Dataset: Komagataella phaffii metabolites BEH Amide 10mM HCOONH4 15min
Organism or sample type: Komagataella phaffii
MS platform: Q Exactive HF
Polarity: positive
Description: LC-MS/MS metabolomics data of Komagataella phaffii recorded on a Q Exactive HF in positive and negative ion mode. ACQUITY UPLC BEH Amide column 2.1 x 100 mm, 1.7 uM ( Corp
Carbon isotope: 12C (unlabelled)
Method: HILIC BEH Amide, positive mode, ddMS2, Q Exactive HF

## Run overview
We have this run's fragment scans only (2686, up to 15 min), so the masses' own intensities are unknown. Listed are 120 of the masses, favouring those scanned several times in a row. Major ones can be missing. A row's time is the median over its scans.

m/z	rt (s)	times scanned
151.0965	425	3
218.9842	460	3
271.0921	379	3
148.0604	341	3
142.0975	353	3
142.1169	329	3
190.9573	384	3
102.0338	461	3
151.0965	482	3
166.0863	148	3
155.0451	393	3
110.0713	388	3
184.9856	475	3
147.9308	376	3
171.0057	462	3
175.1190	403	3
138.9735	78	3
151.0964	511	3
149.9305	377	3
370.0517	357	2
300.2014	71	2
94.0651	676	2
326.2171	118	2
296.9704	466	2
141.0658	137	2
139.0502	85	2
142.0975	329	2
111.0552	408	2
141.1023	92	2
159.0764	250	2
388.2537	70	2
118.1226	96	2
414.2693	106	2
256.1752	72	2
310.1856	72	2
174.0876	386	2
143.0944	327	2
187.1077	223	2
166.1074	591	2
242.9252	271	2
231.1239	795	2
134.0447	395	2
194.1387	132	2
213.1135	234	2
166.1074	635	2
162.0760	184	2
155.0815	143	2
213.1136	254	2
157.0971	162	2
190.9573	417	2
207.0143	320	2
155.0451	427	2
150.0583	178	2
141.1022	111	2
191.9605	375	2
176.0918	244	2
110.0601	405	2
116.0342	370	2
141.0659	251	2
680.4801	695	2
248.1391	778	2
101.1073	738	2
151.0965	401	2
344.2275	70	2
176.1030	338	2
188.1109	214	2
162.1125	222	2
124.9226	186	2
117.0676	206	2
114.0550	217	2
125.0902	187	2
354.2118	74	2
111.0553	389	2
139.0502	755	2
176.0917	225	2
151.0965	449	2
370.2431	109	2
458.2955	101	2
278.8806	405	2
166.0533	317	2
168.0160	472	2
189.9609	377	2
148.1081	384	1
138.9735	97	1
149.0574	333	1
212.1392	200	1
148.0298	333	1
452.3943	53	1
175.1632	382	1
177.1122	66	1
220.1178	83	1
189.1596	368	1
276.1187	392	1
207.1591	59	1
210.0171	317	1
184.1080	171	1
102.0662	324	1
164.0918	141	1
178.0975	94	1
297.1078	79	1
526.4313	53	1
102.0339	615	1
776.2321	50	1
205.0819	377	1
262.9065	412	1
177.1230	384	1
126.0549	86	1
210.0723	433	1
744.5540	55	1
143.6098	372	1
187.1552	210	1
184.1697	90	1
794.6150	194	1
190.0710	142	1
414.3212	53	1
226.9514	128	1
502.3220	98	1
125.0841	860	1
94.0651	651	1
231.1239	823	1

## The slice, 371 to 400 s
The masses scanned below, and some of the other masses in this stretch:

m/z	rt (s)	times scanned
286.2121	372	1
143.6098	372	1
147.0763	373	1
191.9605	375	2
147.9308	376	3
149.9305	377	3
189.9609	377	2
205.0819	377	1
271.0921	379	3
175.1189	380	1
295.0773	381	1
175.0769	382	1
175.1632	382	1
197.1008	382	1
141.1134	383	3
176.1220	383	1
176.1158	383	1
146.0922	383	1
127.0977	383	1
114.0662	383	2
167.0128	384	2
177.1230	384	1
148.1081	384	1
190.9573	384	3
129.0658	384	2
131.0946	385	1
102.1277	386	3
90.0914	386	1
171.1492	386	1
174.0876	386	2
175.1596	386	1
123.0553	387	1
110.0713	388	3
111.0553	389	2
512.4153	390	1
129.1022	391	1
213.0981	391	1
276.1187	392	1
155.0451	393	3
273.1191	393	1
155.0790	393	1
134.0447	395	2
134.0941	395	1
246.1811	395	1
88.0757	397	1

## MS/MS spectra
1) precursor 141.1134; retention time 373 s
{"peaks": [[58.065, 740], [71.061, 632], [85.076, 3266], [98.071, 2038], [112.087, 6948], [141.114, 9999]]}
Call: Assigned product ions: 112.087 C5H10N3+, 98.071 C4H8N3+, 85.076 C4H9N2+, 58.065 C3H8N+. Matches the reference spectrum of Methenamine. Formula C6H12N4, ion [M+H]+, structure C1N2CN3CN1CN(C2)C3.

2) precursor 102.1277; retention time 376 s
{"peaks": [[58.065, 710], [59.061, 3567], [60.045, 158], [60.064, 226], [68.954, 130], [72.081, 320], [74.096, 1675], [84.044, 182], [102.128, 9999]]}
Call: Losses from the precursor: C2H4 to 74.096. Fragments: 74.096 C4H12N+, 72.081 C4H10N+, 58.065 C3H8N+. Composition C6H16N+; not identified further.

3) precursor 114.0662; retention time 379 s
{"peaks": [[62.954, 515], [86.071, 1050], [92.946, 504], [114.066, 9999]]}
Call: C4H8N3O+; most likely C4H7N3O as [M+H]+. No structure assigned. Estimated probability 0.98.
Candidates for C4H7N3O [M+H]+, with the chance of each: 30% Creatinine, CN1CC(=O)NC1=N; 70% not listed

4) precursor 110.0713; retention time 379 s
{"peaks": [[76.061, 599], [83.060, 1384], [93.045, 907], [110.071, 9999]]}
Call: Fragments: 93.045 C5H5N2+, 83.060 C4H7N2+. C5H8N3+; most likely C5H7N3 as [M+H]+. No structure assigned. Estimated probability 0.94.
Candidates for C5H7N3 [M+H]+, with the chance of each: 28% 2,3-Diaminopyridine, Nc1cccnc1N; 8% 2,4-diaminopyridine, Nc1ccnc(N)c1; 64% not listed

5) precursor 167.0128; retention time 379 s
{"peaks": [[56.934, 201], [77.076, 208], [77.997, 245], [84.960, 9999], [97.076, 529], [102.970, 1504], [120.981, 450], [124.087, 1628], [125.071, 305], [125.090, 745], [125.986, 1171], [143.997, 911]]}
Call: Probably not a sample metabolite as such: calcium adduct ion, CaC5H7N2O2+. Estimated probability 0.89.

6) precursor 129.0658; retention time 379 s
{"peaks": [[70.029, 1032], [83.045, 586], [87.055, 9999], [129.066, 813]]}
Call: Assigned product ions: 87.055 C3H7N2O+, 70.029 C3H4NO+. C5H9N2O2+; most likely C5H8N2O2 as [M+H]+. No structure assigned. Estimated probability 0.90.
Candidates for C5H8N2O2 [M+H]+, with the chance of each: 28% 1-acetylimidazolidin-2-one, CC(=O)N1CCNC1=O; 72% not listed

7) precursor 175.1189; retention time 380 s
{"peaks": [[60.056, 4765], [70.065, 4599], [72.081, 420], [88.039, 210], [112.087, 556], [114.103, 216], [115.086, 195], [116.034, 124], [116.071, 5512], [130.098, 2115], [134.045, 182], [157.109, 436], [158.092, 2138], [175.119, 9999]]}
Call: Assigned product ions: 158.092 C6H12N3O2+, 157.109 C6H13N4O+, 130.098 C5H12N3O+, 116.071 C5H10NO2+, 112.087 C5H10N3+, 70.065 C4H8N+. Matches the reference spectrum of Arginine. Formula C6H14N4O2, ion [M+H]+, structure N=C(N)NCCCC(N)C(=O)O.

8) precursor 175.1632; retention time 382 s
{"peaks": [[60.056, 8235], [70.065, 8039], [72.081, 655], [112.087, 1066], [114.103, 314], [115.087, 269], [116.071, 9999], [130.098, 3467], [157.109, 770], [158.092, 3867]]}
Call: No formula scored well. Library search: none.

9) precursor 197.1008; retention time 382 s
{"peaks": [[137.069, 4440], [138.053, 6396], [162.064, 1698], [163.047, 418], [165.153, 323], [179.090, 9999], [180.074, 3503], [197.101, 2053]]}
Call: Comes out with scan 7, and the two masses fit one molecule, C6H14N4O2, as [M+H]+ there and [M+Na]+ here. Assigned ions: 180.074 C6H11N3NaO2+, 179.090 C6H12N4NaO+, 138.053 C5H9NNaO2+, 137.069 C5H10N2NaO+. Level 2: Arginine | C6H14N4O2 | [M+Na]+ | C(=O)(O)C(N)CCCNC(=N)N

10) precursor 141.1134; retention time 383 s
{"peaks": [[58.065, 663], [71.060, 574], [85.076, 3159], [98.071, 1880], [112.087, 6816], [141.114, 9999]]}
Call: [M+H]+, C6H12N4, C1N2CN3CN1CN(C2)C3, Methenamine [level 2]

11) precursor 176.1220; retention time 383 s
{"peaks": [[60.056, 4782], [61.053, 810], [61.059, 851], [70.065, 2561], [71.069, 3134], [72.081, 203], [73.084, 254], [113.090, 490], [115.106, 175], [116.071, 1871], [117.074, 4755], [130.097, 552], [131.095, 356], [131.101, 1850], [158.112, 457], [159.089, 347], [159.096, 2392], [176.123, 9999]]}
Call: Losses from the precursor: NH3 to 159.096, CH3NO to 131.101. Composition C6H15N4O2+; not identified further. The selected precursor is its M+1 isotope peak.

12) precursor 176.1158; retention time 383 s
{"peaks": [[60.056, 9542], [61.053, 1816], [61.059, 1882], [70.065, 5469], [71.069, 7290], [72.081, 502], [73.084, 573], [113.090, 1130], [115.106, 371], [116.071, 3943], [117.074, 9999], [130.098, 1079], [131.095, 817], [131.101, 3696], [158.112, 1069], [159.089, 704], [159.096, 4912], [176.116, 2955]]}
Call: Low-mass fragments fit 130.098 C5H12N3O+, 116.071 C5H10NO2+, 72.081 C4H10N+, 70.065 C4H8N+. Possible markers: 70.065 (proline immonium). No formula scored well. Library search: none.

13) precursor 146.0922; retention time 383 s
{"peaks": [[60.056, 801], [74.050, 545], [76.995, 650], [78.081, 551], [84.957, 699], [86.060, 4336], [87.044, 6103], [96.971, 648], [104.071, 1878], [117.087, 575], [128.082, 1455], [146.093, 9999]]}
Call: Peaks explained: 87.044 C4H7O2+, 86.060 C4H8NO+. [M+H]+ of 4-guanidinobutanoic acid (C5H11N3O2); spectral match. C(CN=C(N)N)CC(=O)O

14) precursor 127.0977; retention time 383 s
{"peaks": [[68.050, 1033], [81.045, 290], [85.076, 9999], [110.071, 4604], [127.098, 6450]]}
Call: Fragments: 110.071 C5H8N3+, 85.076 C4H9N2+, 68.050 C4H6N+. C5H11N4+; most likely C5H10N4 as [M+H]+. No structure assigned. Estimated probability 0.87. Class: Organonitrogen compounds.
Candidates for C5H10N4 [M+H]+, with the chance of each: 49% 2-(3-cyanopropyl)guanidine, N#CCCCN=C(N)N; 4% 5,6-dihydro-1H-pyridazine-2-carboximidamide, N=C(N)N1C=CCCN1; 47% not listed

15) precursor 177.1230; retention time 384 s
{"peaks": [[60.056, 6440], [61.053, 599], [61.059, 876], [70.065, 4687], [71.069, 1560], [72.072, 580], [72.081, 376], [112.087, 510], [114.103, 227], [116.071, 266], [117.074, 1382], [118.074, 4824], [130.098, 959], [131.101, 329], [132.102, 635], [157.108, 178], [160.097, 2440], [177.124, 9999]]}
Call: Losses from the precursor: NH3 to 160.097. Low-mass fragments fit 160.097 C7H14NO3+, 132.102 C6H14NO2+, 130.098 C5H12N3O+, 112.087 C5H10N3+, 70.065 C4H8N+. Possible markers: 70.065 (proline immonium). No formula scored well. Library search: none.

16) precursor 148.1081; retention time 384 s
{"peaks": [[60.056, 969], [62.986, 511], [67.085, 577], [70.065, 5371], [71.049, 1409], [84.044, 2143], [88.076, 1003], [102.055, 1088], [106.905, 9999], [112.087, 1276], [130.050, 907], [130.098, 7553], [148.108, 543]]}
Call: Losses from the precursor: H2O to 130.098, 2 H2O to 112.087. Assigned product ions: 130.098 C5H12N3O+, 84.044 C4H6NO+, 71.049 C4H7O+, 70.065 C4H8N+. Composition C5H14N3O2+; not identified further. Estimated probability 1.00.

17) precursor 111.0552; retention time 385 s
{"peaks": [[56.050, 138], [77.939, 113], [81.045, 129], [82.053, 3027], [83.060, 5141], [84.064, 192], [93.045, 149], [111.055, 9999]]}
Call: Composition C5H7N2O+; not identified further. Estimated probability 1.00. Class: Azoles. May be an in-source fragment.

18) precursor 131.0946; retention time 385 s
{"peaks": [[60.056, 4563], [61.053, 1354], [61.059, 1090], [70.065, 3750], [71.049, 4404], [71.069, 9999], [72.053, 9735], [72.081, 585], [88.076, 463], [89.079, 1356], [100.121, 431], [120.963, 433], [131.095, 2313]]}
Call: Low-mass fragments fit 72.081 C4H10N+, 71.049 C4H7O+, 70.065 C4H8N+. Possible markers: 70.065 (proline immonium). No formula scored well. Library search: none.

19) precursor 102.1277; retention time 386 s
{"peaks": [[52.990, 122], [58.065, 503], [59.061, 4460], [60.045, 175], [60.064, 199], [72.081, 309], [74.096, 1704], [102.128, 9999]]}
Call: Losses from the precursor: C2H4 to 74.096. Composition C6H16N+; not identified further.

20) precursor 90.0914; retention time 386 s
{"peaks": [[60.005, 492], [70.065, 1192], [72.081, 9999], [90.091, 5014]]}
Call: C4H12NO+; most likely C4H11NO as [M+H]+. No structure assigned. Estimated probability 0.98.
Candidates for C4H11NO [M+H]+, with the chance of each: 42% Dimethylethanolamine, CN(C)CCO; 8% 2-(ethylamino)ethanol, CCNCCO; 50% not listed

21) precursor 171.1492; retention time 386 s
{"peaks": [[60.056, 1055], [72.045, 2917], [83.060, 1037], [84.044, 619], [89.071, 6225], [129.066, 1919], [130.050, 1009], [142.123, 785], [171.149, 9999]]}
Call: Assigned ions: 89.071 C3H9N2O+, 83.060 C4H7N2+, 72.045 C3H6NO+. C9H19N2O+; most likely C9H18N2O as [M+H]+. No structure assigned. Estimated probability 0.96.
Candidates for C9H18N2O [M+H]+, with the chance of each: 12% 3-Cyclohexyl-1,1-dimethylurea, CN(C)C(=O)NC1CCCCC1; 88% not listed

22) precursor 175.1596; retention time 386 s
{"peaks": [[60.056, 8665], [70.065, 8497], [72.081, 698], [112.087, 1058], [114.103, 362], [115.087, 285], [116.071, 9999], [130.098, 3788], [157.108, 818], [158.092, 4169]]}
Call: No formula scored well. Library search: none.

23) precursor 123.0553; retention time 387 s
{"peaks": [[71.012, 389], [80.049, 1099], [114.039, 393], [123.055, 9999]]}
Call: C6H7N2O+; most likely C6H6N2O as [M+H]+. No structure assigned. Estimated probability 0.98.
Candidates for C6H6N2O [M+H]+, with the chance of each: 48% Nicotinamide, NC(=O)c1cccnc1; 8% Isonicotinamide, NC(=O)c1ccncc1; 7% 4H-pyrrolo[1,2-e][1,2,5]oxadiazine, C1=NOc2cccn2C1; 37% not listed

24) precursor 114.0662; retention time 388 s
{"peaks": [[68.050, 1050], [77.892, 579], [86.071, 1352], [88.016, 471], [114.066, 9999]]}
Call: Losses from the precursor: CO to 86.071. C4H8N3O+; most likely C4H7N3O as [M+H]+. No structure assigned.

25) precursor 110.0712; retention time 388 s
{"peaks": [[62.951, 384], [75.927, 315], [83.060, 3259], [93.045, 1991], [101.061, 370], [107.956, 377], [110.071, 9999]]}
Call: Assigned ions: 93.045 C5H5N2+, 83.060 C4H7N2+. Composition C5H8N3+; not identified further. May be an in-source fragment. Estimated probability 0.99.

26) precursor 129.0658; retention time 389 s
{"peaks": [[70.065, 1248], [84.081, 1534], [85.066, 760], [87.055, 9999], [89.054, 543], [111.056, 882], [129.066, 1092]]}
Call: Fragment formulas: 111.056 C5H7N2O+, 87.055 C3H7N2O+, 70.065 C4H8N+. Composition C5H9N2O2+; not identified further. Estimated probability 1.00.

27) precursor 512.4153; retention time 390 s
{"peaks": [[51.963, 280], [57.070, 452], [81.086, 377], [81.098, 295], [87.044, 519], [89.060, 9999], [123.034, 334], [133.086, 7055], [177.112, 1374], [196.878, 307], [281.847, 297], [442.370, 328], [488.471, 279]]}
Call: Assigned ions: 177.112 C8H17O4+, 133.086 C6H13O3+, 89.060 C4H9O2+, 87.044 C4H7O2+, 57.070 C4H9+. Tentatively Dodecylheptaglycol, CCCCCCCCCCCCOCCOCCOCCOCCOCCOCCOCCO or a related isomer (C26H54O8, [M+NH4]+). Estimated probability 0.52. Class: Organooxygen compounds.
Candidates for C26H54O8 [M+NH4]+, with the chance of each: 34% Dodecylheptaglycol, CCCCCCCCCCCCOCCOCCOCCOCCOCCOCCOCCO; 66% not listed

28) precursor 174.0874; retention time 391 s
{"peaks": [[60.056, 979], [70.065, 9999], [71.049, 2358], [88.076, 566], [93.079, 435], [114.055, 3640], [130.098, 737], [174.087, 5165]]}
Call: Assigned product ions: 114.055 C5H8NO2+, 70.065 C4H8N+. Tentatively 2-oxoarginine, N=C(N)NCCCC(=O)C(=O)O (C6H11N3O3, [M+H]+). Estimated probability 0.69.
Candidates for C6H11N3O3 [M+H]+, with the chance of each: 69% 2-oxoarginine, N=C(N)NCCCC(=O)C(=O)O; 31% not listed

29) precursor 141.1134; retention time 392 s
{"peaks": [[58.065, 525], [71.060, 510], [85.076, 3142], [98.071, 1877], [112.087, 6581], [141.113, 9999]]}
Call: Peaks explained: 112.087 C5H10N3+, 98.071 C4H8N3+, 85.076 C4H9N2+, 58.065 C3H8N+. C6H12N4, seen as [M+H]+. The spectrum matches Methenamine, C1N2CN3CN1CN(C2)C3 (MSI level 2).

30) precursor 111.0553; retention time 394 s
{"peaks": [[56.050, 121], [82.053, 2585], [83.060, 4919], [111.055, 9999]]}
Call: Composition C5H7N2O+; not identified further. May be an in-source fragment. Estimated probability 1.00.

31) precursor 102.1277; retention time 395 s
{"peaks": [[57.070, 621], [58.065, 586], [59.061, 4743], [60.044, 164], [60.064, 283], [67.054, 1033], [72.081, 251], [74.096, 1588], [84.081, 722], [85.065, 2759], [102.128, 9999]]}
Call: Losses from the precursor: C2H4 to 74.096, C2H7N to 57.070. Peaks explained: 74.096 C4H12N+, 72.081 C4H10N+, 58.065 C3H8N+, 57.070 C4H9+. C6H16N+; most likely C6H15N as [M+H]+. No structure assigned.

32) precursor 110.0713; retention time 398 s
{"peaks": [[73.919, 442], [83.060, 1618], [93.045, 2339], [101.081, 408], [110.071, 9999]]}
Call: Assigned ions: 93.045 C5H5N2+, 83.060 C4H7N2+. C5H8N3+; most likely C5H7N3 as [M+H]+. No structure assigned. Estimated probability 0.96.
Candidates for C5H7N3 [M+H]+, with the chance of each: 40% 2,3-Diaminopyridine, Nc1cccnc1N; 3% 2-amino-4-methylpyrimidine, Cc1ccnc(N)n1; 57% not listed

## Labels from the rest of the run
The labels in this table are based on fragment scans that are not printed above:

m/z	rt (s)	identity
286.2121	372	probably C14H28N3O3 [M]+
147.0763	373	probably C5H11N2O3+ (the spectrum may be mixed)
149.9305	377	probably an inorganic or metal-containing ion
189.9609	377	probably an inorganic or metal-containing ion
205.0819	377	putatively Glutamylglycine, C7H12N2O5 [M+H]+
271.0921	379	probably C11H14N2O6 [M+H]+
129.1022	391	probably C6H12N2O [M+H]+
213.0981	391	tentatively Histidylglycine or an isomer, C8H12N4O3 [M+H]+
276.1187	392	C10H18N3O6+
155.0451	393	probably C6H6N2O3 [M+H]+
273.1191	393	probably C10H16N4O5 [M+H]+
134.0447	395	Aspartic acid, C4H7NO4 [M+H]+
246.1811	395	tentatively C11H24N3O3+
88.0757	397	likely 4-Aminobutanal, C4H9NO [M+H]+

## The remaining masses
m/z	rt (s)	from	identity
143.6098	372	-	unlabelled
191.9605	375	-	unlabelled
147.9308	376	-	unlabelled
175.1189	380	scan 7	putatively Arginine, C6H14N4O2 [M+H]+
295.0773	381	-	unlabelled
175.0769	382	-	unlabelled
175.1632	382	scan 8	unlabelled
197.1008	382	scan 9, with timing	probably [M+Na]+ of the molecule that gives 175.1189 (putatively Arginine)
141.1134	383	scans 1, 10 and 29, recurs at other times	putatively Methenamine, C6H12N4 [M+H]+, usually a lab contaminant (perhaps background, or a peak's tail)
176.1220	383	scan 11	perhaps an isotope peak of C6H15N4O2+
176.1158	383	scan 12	unlabelled
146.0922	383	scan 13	putatively 4-guanidinobutanoic acid, C5H11N3O2 [M+H]+
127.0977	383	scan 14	probably C5H10N4 [M+H]+
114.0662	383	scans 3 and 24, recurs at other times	probably C4H7N3O [M+H]+ (perhaps background, or a peak's tail)
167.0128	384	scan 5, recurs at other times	probably a calcium adduct ion (perhaps background, or a peak's tail)
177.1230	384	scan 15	unlabelled
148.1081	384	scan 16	C5H14N3O2+
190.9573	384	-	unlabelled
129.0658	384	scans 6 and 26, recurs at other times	probably C5H8N2O2 [M+H]+ (perhaps background, or a peak's tail)
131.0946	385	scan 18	unlabelled
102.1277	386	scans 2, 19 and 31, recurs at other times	probably C6H15N [M+H]+ (perhaps background, or a peak's tail)
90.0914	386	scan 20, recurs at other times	probably C4H11NO [M+H]+ (perhaps background, or a peak's tail)
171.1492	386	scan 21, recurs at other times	probably C9H18N2O [M+H]+ (perhaps background, or a peak's tail)
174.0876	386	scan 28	tentatively 2-oxoarginine, C6H11N3O3 [M+H]+
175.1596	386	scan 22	unlabelled
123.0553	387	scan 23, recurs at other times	probably C6H6N2O [M+H]+ (perhaps background, or a peak's tail)
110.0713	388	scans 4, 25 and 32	probably C5H7N3 [M+H]+
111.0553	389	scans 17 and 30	C5H7N2O+
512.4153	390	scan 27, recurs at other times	tentatively Dodecylheptaglycol or an isomer, C26H54O8 [M+NH4]+, usually a lab contaminant (perhaps background, or a peak's tail)
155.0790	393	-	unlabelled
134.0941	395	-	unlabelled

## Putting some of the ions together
- At 380 s, 2 masses probably come from one molecule, putatively Arginine (C6H14N4O2): 175.1189 [M+H]+ and 197.1008 [M+Na]+.